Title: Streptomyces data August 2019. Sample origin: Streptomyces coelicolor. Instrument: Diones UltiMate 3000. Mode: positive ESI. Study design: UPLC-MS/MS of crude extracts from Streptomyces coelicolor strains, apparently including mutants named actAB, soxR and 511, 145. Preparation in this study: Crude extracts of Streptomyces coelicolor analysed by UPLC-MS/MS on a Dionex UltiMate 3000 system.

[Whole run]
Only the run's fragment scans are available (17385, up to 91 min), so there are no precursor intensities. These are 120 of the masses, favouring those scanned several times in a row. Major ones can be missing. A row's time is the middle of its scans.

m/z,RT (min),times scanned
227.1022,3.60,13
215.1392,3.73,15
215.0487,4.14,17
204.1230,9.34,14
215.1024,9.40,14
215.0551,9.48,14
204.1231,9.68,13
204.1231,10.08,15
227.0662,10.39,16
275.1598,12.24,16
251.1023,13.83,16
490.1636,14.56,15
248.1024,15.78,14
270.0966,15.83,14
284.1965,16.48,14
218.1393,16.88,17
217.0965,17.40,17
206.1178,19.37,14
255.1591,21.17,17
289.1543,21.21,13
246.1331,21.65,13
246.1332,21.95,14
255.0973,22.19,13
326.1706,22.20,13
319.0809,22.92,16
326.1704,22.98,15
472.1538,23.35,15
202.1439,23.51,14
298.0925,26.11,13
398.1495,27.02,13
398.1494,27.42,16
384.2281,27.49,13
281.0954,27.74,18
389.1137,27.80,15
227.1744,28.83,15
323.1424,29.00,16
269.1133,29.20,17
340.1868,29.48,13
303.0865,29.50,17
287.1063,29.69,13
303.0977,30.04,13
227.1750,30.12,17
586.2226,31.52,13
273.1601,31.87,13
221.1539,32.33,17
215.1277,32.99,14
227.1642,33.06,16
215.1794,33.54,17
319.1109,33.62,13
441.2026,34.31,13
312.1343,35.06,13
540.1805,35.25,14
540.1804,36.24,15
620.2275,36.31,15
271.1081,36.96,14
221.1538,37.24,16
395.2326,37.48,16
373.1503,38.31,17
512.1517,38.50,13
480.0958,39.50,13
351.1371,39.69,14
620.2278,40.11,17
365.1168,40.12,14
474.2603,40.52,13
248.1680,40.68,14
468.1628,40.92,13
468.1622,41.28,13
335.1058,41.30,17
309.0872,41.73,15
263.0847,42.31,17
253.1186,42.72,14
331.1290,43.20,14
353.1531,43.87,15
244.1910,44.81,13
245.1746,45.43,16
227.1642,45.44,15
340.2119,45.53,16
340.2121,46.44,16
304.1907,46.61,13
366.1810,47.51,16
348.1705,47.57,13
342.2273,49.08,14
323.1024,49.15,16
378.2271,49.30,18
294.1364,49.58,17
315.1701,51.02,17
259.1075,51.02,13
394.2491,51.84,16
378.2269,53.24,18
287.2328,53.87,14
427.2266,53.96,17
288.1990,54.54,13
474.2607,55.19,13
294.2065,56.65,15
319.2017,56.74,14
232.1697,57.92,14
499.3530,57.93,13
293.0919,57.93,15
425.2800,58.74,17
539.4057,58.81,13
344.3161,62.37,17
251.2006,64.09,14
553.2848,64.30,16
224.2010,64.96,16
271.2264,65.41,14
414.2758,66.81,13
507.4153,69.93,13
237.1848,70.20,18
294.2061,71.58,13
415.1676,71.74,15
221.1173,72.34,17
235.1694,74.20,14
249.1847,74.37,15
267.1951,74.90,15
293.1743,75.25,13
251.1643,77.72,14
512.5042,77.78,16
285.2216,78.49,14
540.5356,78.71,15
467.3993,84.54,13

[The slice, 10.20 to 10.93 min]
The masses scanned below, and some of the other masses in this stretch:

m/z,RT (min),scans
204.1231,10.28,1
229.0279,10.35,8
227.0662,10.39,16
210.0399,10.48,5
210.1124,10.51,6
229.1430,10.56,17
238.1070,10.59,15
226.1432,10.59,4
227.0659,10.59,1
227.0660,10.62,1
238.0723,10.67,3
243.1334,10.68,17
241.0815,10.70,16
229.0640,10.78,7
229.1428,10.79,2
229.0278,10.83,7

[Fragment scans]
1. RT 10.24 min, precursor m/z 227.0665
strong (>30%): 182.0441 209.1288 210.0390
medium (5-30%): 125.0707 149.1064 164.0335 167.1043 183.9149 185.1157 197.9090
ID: Likely formula C9H10N2O5 ([M+H]+, ion C9H11N2O5+). This scan alone may not settle the call.
Peak formulas, by exact mass:
- 210.0390 = C9H8NO5+ loss of NH3
- 182.0441 = C8H8NO4+ loss of CH3NO
- 164.0335 = C8H6NO3+ loss of CH5NO2
- 125.0707 = C6H9N2O+ loss of C3H2O4

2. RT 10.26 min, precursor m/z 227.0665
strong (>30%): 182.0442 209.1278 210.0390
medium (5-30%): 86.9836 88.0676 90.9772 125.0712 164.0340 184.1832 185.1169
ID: Likely formula C9H10N2O5 ([M+H]+, ion C9H11N2O5+). This scan alone may not settle the call.
Peak formulas, by exact mass:
- 210.0390 = C9H8NO5+ loss of NH3
- 182.0442 = C8H8NO4+ loss of CH3NO
- 164.0340 = C8H6NO3+ loss of CH5NO2
- 125.0712 = C6H9N2O+ loss of C3H2O4

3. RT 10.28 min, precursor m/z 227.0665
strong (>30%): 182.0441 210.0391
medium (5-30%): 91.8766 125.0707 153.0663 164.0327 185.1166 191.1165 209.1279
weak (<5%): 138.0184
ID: Likely formula C9H10N2O5 ([M+H]+, ion C9H11N2O5+). Class: Carboxylic acids and derivatives. This scan alone may not settle the call.
Peak formulas, by exact mass:
- 210.0391 = C9H8NO5+ loss of NH3
- 182.0441 = C8H8NO4+ loss of CH3NO
- 164.0327 = C8H6NO3+ loss of CH5NO2
- 153.0663 = C7H9N2O2+ loss of C2H2O3
- 138.0184 = C6H4NO3+ loss of C3H7NO2
- 125.0707 = C6H9N2O+ loss of C3H2O4

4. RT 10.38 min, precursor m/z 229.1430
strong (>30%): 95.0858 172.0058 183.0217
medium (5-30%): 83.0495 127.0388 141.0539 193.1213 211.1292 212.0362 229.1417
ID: Likely formula C12H20O4 ([M+H]+, ion C12H21O4+).

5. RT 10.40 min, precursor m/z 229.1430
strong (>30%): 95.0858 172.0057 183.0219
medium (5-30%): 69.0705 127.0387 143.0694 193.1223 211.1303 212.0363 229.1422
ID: Likely formula C12H20O4 ([M+H]+, ion C12H21O4+).

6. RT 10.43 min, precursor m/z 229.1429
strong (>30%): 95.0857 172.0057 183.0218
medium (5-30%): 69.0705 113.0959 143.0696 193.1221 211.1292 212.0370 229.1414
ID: Likely formula C12H20O4 ([M+H]+, ion C12H21O4+).

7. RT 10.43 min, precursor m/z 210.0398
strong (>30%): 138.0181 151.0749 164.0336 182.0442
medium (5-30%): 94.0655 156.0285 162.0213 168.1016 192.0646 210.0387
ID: Best ion formula, uncertain: C9H8NO5+.
Peak formulas, by exact mass:
- 210.0387 = C9H8NO5+ (precursor)
- 182.0442 = C8H8NO4+ loss of CO
- 164.0336 = C8H6NO3+ loss of CH2O2
- 156.0285 = C6H6NO4+ loss of C3H2O
- 138.0181 = C6H4NO3+ loss of C3H4O2
- 94.0655 = C6H8N+ loss of C3O5

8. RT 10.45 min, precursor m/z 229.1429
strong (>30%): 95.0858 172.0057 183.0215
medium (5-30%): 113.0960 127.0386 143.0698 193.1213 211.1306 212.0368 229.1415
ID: Likely formula C12H20O4 ([M+H]+, ion C12H21O4+).

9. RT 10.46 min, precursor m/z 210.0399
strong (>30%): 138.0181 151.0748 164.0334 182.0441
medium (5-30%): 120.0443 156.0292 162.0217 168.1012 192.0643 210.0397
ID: Best ion formula, uncertain: C9H8NO5+.
Peak formulas, by exact mass:
- 210.0397 = C9H8NO5+ (precursor)
- 182.0441 = C8H8NO4+ loss of CO
- 164.0334 = C8H6NO3+ loss of CH2O2
- 156.0292 = C6H6NO4+ loss of C3H2O
- 138.0181 = C6H4NO3+ loss of C3H4O2
- 120.0443 = C7H6NO+ loss of C2H2O4

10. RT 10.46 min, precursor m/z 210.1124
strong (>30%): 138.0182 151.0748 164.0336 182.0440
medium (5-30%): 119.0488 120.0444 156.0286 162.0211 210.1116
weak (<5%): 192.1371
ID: Best ion formula, uncertain: C11H16NO3+. Another ion of the same compound would help confirm this.
Peak formulas, by exact mass:
- 210.1116 = C11H16NO3+ (precursor)
- 151.0748 = C9H11O2+ loss of C2H5NO
- 138.0182 = C6H4NO3+ loss of C5H12
- 120.0444 = C7H6NO+ loss of C4H10O2
- 119.0488 = C8H7O+ loss of C3H9NO2

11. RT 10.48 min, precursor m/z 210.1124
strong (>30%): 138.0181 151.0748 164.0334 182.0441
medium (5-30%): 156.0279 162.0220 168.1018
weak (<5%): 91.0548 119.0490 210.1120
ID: Best ion formula, uncertain: C11H16NO3+. This spectrum alone may not be enough to confirm it.
Structure candidates for C11H15NO3 [M+H]+, most likely first:
- N-[2-(3-hydroxy-4-methoxyphenyl)ethyl]acetamide, COc1ccc(CCNC(C)=O)cc1O, p=0.09
- N-[2-(4-hydroxy-3-methoxyphenyl)ethyl]acetamide, COc1cc(CCNC(C)=O)ccc1O, p=0.06
- none of these, p=0.85
Peak formulas, by exact mass:
- 210.1120 = C11H16NO3+ (precursor)
- 168.1018 = C9H14NO2+ loss of C2H2O
- 151.0748 = C9H11O2+ loss of C2H5NO
- 138.0181 = C6H4NO3+ loss of C5H12

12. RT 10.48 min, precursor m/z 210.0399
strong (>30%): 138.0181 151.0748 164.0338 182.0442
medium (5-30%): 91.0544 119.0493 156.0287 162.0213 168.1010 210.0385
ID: Best ion formula, uncertain: C9H8NO5+.
Peak formulas, by exact mass:
- 210.0385 = C9H8NO5+ (precursor)
- 182.0442 = C8H8NO4+ loss of CO
- 164.0338 = C8H6NO3+ loss of CH2O2
- 156.0287 = C6H6NO4+ loss of C3H2O
- 138.0181 = C6H4NO3+ loss of C3H4O2
- 119.0493 = C8H7O+ loss of CHNO4
- 91.0544 = C7H7+ loss of C2HNO5

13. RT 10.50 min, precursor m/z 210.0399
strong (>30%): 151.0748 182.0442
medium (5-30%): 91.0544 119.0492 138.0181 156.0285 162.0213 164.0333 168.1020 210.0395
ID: Best ion formula, uncertain: C9H8NO5+. Much of the strong signal is not assigned to this ion.

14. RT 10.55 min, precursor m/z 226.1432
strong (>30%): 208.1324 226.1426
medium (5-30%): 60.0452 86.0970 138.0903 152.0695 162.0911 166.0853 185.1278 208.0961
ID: Likely formula C12H19NO3 ([M+H]+, ion C12H20NO3+).
Peak formulas, by exact mass:
- 226.1426 = C12H20NO3+ (precursor)
- 208.1324 = C12H18NO2+ loss of H2O
- 166.0853 = C9H12NO2+ loss of C3H8O
- 162.0911 = C10H12NO+
- 152.0695 = C8H10NO2+ loss of C4H10O
- 138.0903 = C8H12NO+ loss of C4H8O2
- 86.0970 = C5H12N+ loss of C7H8O3
- 60.0452 = C2H6NO+ loss of C10H14O2

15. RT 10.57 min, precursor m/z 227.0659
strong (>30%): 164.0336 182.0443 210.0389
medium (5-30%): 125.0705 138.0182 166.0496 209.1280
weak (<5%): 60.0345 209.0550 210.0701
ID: Likely formula C9H10N2O5 ([M+H]+, ion C9H11N2O5+).
Peak formulas, by exact mass:
- 210.0389 = C9H8NO5+ loss of NH3
- 209.0550 = C9H9N2O4+ loss of H2O
- 182.0443 = C8H8NO4+ loss of CH3NO
- 166.0496 = C8H8NO3+ loss of CH3NO2
- 164.0336 = C8H6NO3+ loss of CH5NO2
- 138.0182 = C6H4NO3+ loss of C3H7NO2
- 125.0705 = C6H9N2O+ loss of C3H2O4

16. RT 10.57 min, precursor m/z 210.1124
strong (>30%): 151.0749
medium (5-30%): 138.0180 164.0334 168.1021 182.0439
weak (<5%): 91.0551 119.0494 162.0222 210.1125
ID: Tentatively N-[2-(4-hydroxy-3-methoxyphenyl)ethyl]acetamide, COc1cc(CCNC(C)=O)ccc1O or a related isomer (C11H15NO3, [M+H]+).
Structure candidates for C11H15NO3 [M+H]+, most likely first:
- N-[2-(4-hydroxy-3-methoxyphenyl)ethyl]acetamide, COc1cc(CCNC(C)=O)ccc1O, p=0.24
- N-[2-(3-hydroxy-4-methoxyphenyl)ethyl]acetamide, COc1ccc(CCNC(C)=O)cc1O, p=0.09
- none of these, p=0.67
Peak formulas, by exact mass:
- 210.1125 = C11H16NO3+ (precursor)
- 168.1021 = C9H14NO2+ loss of C2H2O
- 151.0749 = C9H11O2+ loss of C2H5NO
- 138.0180 = C6H4NO3+ loss of C5H12

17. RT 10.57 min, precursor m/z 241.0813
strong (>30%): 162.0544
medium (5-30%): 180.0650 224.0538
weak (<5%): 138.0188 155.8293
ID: The ion is C10H13N2O5+. This scan alone may not settle the call.
Peak formulas, by exact mass:
- 224.0538 = C10H10NO5+ loss of NH3
- 180.0650 = C9H10NO3+ loss of CH3NO2
- 162.0544 = C9H8NO2+ loss of CH5NO3
- 138.0188 = C6H4NO3+ loss of C4H9NO2

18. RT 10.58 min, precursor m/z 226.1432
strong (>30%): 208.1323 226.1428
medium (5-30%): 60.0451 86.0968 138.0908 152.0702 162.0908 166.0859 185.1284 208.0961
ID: Likely formula C12H19NO3 ([M+H]+, ion C12H20NO3+).
Peak formulas, by exact mass:
- 226.1428 = C12H20NO3+ (precursor)
- 208.1323 = C12H18NO2+ loss of H2O
- 166.0859 = C9H12NO2+ loss of C3H8O
- 162.0908 = C10H12NO+
- 152.0702 = C8H10NO2+ loss of C4H10O
- 138.0908 = C8H12NO+ loss of C4H8O2
- 86.0968 = C5H12N+ loss of C7H8O3
- 60.0451 = C2H6NO+ loss of C10H14O2

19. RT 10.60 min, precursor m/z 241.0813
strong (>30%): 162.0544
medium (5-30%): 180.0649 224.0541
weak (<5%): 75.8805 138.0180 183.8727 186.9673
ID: The ion is C10H13N2O5+. This scan alone may not settle the call.
Peak formulas, by exact mass:
- 224.0541 = C10H10NO5+ loss of NH3
- 180.0649 = C9H10NO3+ loss of CH3NO2
- 162.0544 = C9H8NO2+ loss of CH5NO3
- 138.0180 = C6H4NO3+ loss of C4H9NO2

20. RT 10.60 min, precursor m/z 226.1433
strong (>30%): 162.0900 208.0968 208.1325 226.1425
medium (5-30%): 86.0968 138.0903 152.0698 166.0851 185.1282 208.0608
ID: Likely formula C12H19NO3 ([M+H]+, ion C12H20NO3+).
Peak formulas, by exact mass:
- 226.1425 = C12H20NO3+ (precursor)
- 208.1325 = C12H18NO2+ loss of H2O
- 166.0851 = C9H12NO2+ loss of C3H8O
- 162.0900 = C10H12NO+
- 152.0698 = C8H10NO2+ loss of C4H10O
- 138.0903 = C8H12NO+ loss of C4H8O2
- 86.0968 = C5H12N+ loss of C7H8O3

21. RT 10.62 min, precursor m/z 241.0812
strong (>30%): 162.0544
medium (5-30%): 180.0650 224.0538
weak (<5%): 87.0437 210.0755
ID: The ion is C10H13N2O5+. This scan alone may not settle the call.
Peak formulas, by exact mass:
- 224.0538 = C10H10NO5+ loss of NH3
- 180.0650 = C9H10NO3+ loss of CH3NO2
- 162.0544 = C9H8NO2+ loss of CH5NO3
- 87.0437 = C4H7O2+ loss of C6H6N2O3

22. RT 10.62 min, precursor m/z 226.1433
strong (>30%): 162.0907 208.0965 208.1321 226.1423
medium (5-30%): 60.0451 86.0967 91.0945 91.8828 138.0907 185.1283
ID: Likely formula C12H19NO3 ([M+H]+, ion C12H20NO3+).
Peak formulas, by exact mass:
- 226.1423 = C12H20NO3+ (precursor)
- 208.1321 = C12H18NO2+ loss of H2O
- 162.0907 = C10H12NO+
- 138.0907 = C8H12NO+ loss of C4H8O2
- 86.0967 = C5H12N+ loss of C7H8O3
- 60.0451 = C2H6NO+ loss of C10H14O2

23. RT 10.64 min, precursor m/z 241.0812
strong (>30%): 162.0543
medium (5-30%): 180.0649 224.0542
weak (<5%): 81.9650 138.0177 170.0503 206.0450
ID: The ion is C10H13N2O5+. This scan alone may not settle the call.
Peak formulas, by exact mass:
- 224.0542 = C10H10NO5+ loss of NH3
- 206.0450 = C10H8NO4+ loss of H2O + NH3
- 180.0649 = C9H10NO3+ loss of CH3NO2
- 162.0543 = C9H8NO2+ loss of CH5NO3

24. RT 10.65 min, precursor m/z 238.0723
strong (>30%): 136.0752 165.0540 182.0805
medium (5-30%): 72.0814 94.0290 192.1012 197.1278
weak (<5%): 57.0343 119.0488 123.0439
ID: Best ion formula, uncertain: C11H12NO5+. This scan alone may not settle the call.
Peak formulas, by exact mass:
- 182.0805 = C9H12NO3+ loss of C2O2
- 165.0540 = C9H9O3+ loss of C2H3NO2
- 136.0752 = C8H10NO+ loss of C3H2O4
- 94.0290 = C5H4NO+ loss of C6H8O4
- 57.0343 = C3H5O+ loss of C8H7NO4

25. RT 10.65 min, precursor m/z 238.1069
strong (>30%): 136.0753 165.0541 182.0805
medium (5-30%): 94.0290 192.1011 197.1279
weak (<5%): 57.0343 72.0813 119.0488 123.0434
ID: C12H15NO4, [M+H]+, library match (level 2). SMILES c1cc(O)ccc1CC(NC(=O)CC)C(=O)O Isomers are not excluded.
Peak formulas, by exact mass:
- 192.1011 = C11H14NO2+ loss of CH2O2
- 182.0805 = C9H12NO3+ (piece *NC(Cc1ccc(O)cc1)C(=O)O)
- 165.0541 = C9H9O3+ (piece *C(Cc1ccc(O)cc1)C(=O)O)
- 136.0753 = C8H10NO+ tyrosine immonium
- 123.0434 = C7H7O2+ loss of C5H9NO2
- 119.0488 = C8H7O+ loss of C4H9NO3
- 94.0290 = C5H4NO+ loss of C7H12O3
- 57.0343 = C3H5O+ loss of C9H11NO3

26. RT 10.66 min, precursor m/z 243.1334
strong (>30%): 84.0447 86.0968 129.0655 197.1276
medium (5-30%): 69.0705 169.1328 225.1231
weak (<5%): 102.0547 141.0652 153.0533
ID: Likely formula C11H18N2O4 ([M+H]+, ion C11H19N2O4+). Class: Carboxylic acids and derivatives.
Structure candidates for C11H18N2O4 [M+H]+, most likely first:
- 3-(5-butan-2-yl-3,6-dioxopiperazin-2-yl)propanoic acid, CCC(C)C1NC(=O)C(CCC(=O)O)NC1=O, p=0.07
- PyroglutamylIsoleucine, CCC(C)C(NC(=O)C1CCC(=O)N1)C(=O)O, p=0.06
- Pyroglutamylleucine, CC(C)CC(NC(=O)C1CCC(=O)N1)C(=O)O, p=0.05
- none of these, p=0.82
Peak formulas, by exact mass:
- 225.1231 = C11H17N2O3+ loss of H2O
- 197.1276 = C10H17N2O2+ loss of CH2O2
- 169.1328 = C9H17N2O+ loss of C2H2O3
- 141.0652 = C6H9N2O2+ loss of C5H10O2
- 129.0655 = C5H9N2O2+ loss of C6H10O2
- 102.0547 = C4H8NO2+ loss of C7H11NO2
- 86.0968 = C5H12N+ loss of C6H7NO4
- 84.0447 = C4H6NO+ loss of C7H13NO3
- 69.0705 = C5H9+ loss of C6H10N2O4

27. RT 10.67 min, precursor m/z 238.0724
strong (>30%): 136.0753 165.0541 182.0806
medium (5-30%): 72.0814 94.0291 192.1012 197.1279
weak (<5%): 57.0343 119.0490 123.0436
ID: Best ion formula, uncertain: C11H12NO5+. This scan alone may not settle the call.
Peak formulas, by exact mass:
- 182.0806 = C9H12NO3+ loss of C2O2
- 165.0541 = C9H9O3+ loss of C2H3NO2
- 136.0753 = C8H10NO+ loss of C3H2O4
- 94.0291 = C5H4NO+ loss of C6H8O4
- 57.0343 = C3H5O+ loss of C8H7NO4

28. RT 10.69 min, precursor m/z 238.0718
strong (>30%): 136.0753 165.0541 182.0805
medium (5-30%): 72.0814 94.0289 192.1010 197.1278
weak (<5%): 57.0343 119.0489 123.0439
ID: Best ion formula, uncertain: C11H12NO5+. This scan alone may not settle the call.
Peak formulas, by exact mass:
- 182.0805 = C9H12NO3+ loss of C2O2
- 165.0541 = C9H9O3+ loss of C2H3NO2
- 136.0753 = C8H10NO+ loss of C3H2O4
- 94.0289 = C5H4NO+ loss of C6H8O4
- 57.0343 = C3H5O+ loss of C8H7NO4

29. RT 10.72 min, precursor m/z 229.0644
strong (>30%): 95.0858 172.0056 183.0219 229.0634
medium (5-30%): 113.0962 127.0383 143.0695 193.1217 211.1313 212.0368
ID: Likely formula C9H12N2O3S ([M+H]+, ion C9H13N2O3S+).
Peak formulas, by exact mass:
- 229.0634 = C9H13N2O3S+ (precursor)
- 212.0368 = C9H10NO3S+ loss of NH3
- 183.0219 = C7H7N2O2S+ loss of C2H6O
- 172.0056 = C6H6NO3S+ loss of C3H7N
- 143.0695 = C7H11O3+ loss of C2H2N2S
- 127.0383 = C6H7O3+ loss of C3H6N2S
- 113.0962 = C7H13O+ loss of C2N2O2S
- 95.0858 = C7H11+ loss of C2H2N2O3S

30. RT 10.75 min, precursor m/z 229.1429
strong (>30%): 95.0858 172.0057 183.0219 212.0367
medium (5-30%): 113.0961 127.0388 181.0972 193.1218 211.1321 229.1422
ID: Likely formula C12H20O4 ([M+H]+, ion C12H21O4+).

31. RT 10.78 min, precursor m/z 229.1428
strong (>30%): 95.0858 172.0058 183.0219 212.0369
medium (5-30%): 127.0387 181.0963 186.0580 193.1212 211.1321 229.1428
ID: Likely formula C12H20O4 ([M+H]+, ion C12H21O4+).

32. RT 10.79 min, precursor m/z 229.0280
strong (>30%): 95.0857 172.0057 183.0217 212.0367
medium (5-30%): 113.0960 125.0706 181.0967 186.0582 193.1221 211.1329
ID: Likely formula C8H8N2O4S ([M+H]+, ion C8H9N2O4S+). Class: Carboxylic acids and derivatives.
Structure candidates for C8H8N2O4S [M+H]+, most likely first:
- CC(=O)c1nc(C(=O)NCC(=O)O)cs1 (in silico), p=0.20
- none of these, p=0.80
Peak formulas, by exact mass:
- 183.0217 = C7H7N2O2S+ loss of CH2O2
- 172.0057 = C6H6NO3S+ loss of C2H3NO
- 125.0706 = C6H9N2O+ loss of C2O3S

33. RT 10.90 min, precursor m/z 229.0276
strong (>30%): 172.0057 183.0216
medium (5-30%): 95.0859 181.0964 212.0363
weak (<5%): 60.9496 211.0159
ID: Likely formula C8H8N2O4S ([M+H]+, ion C8H9N2O4S+).
Structure candidates for C8H8N2O4S [M+H]+, most likely first:
- NC1C(=O)N2C(C(=O)O)=C(C=O)CSC12, p=0.07
- CC(=O)c1nc(C(=O)NCC(=O)O)cs1 (in silico), p=0.03
- none of these, p=0.90
Peak formulas, by exact mass:
- 183.0216 = C7H7N2O2S+ loss of CH2O2
- 172.0057 = C6H6NO3S+ loss of C2H3NO

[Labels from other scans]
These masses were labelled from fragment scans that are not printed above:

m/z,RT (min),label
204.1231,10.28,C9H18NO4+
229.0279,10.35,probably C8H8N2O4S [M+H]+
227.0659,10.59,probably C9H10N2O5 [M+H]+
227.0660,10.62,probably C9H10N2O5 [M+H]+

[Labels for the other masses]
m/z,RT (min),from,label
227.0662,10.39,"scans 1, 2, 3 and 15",probably C9H10N2O5 [M+H]+
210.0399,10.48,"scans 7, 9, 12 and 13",tentatively C9H8NO5+
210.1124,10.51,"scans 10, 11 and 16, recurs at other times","tentatively N-[2-(4-hydroxy-3-methoxyphenyl)ethyl]acetamide or an isomer, C11H15NO3 [M+H]+ (perhaps background, or a peak's tail)"
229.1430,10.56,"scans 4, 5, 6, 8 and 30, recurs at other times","probably C12H20O4 [M+H]+ (perhaps background, or a peak's tail)"
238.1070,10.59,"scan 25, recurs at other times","putatively CCC(=O)NC(Cc1ccc(O)cc1)C(=O)O, C12H15NO4 [M+H]+ (perhaps background, or a peak's tail)"
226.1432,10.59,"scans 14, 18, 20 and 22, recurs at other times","probably C12H19NO3 [M+H]+ (perhaps background, or a peak's tail)"
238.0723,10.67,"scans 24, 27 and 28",tentatively C11H12NO5+
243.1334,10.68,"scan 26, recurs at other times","probably C11H18N2O4 [M+H]+ (perhaps background, or a peak's tail)"
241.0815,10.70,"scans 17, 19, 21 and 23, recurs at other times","probably C10H13N2O5+ (perhaps background, or a peak's tail)"
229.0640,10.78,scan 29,probably C9H12N2O3S [M+H]+
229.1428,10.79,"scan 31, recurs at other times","probably C12H20O4 [M+H]+ (perhaps background, or a peak's tail)"
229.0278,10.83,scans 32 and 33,probably C8H8N2O4S [M+H]+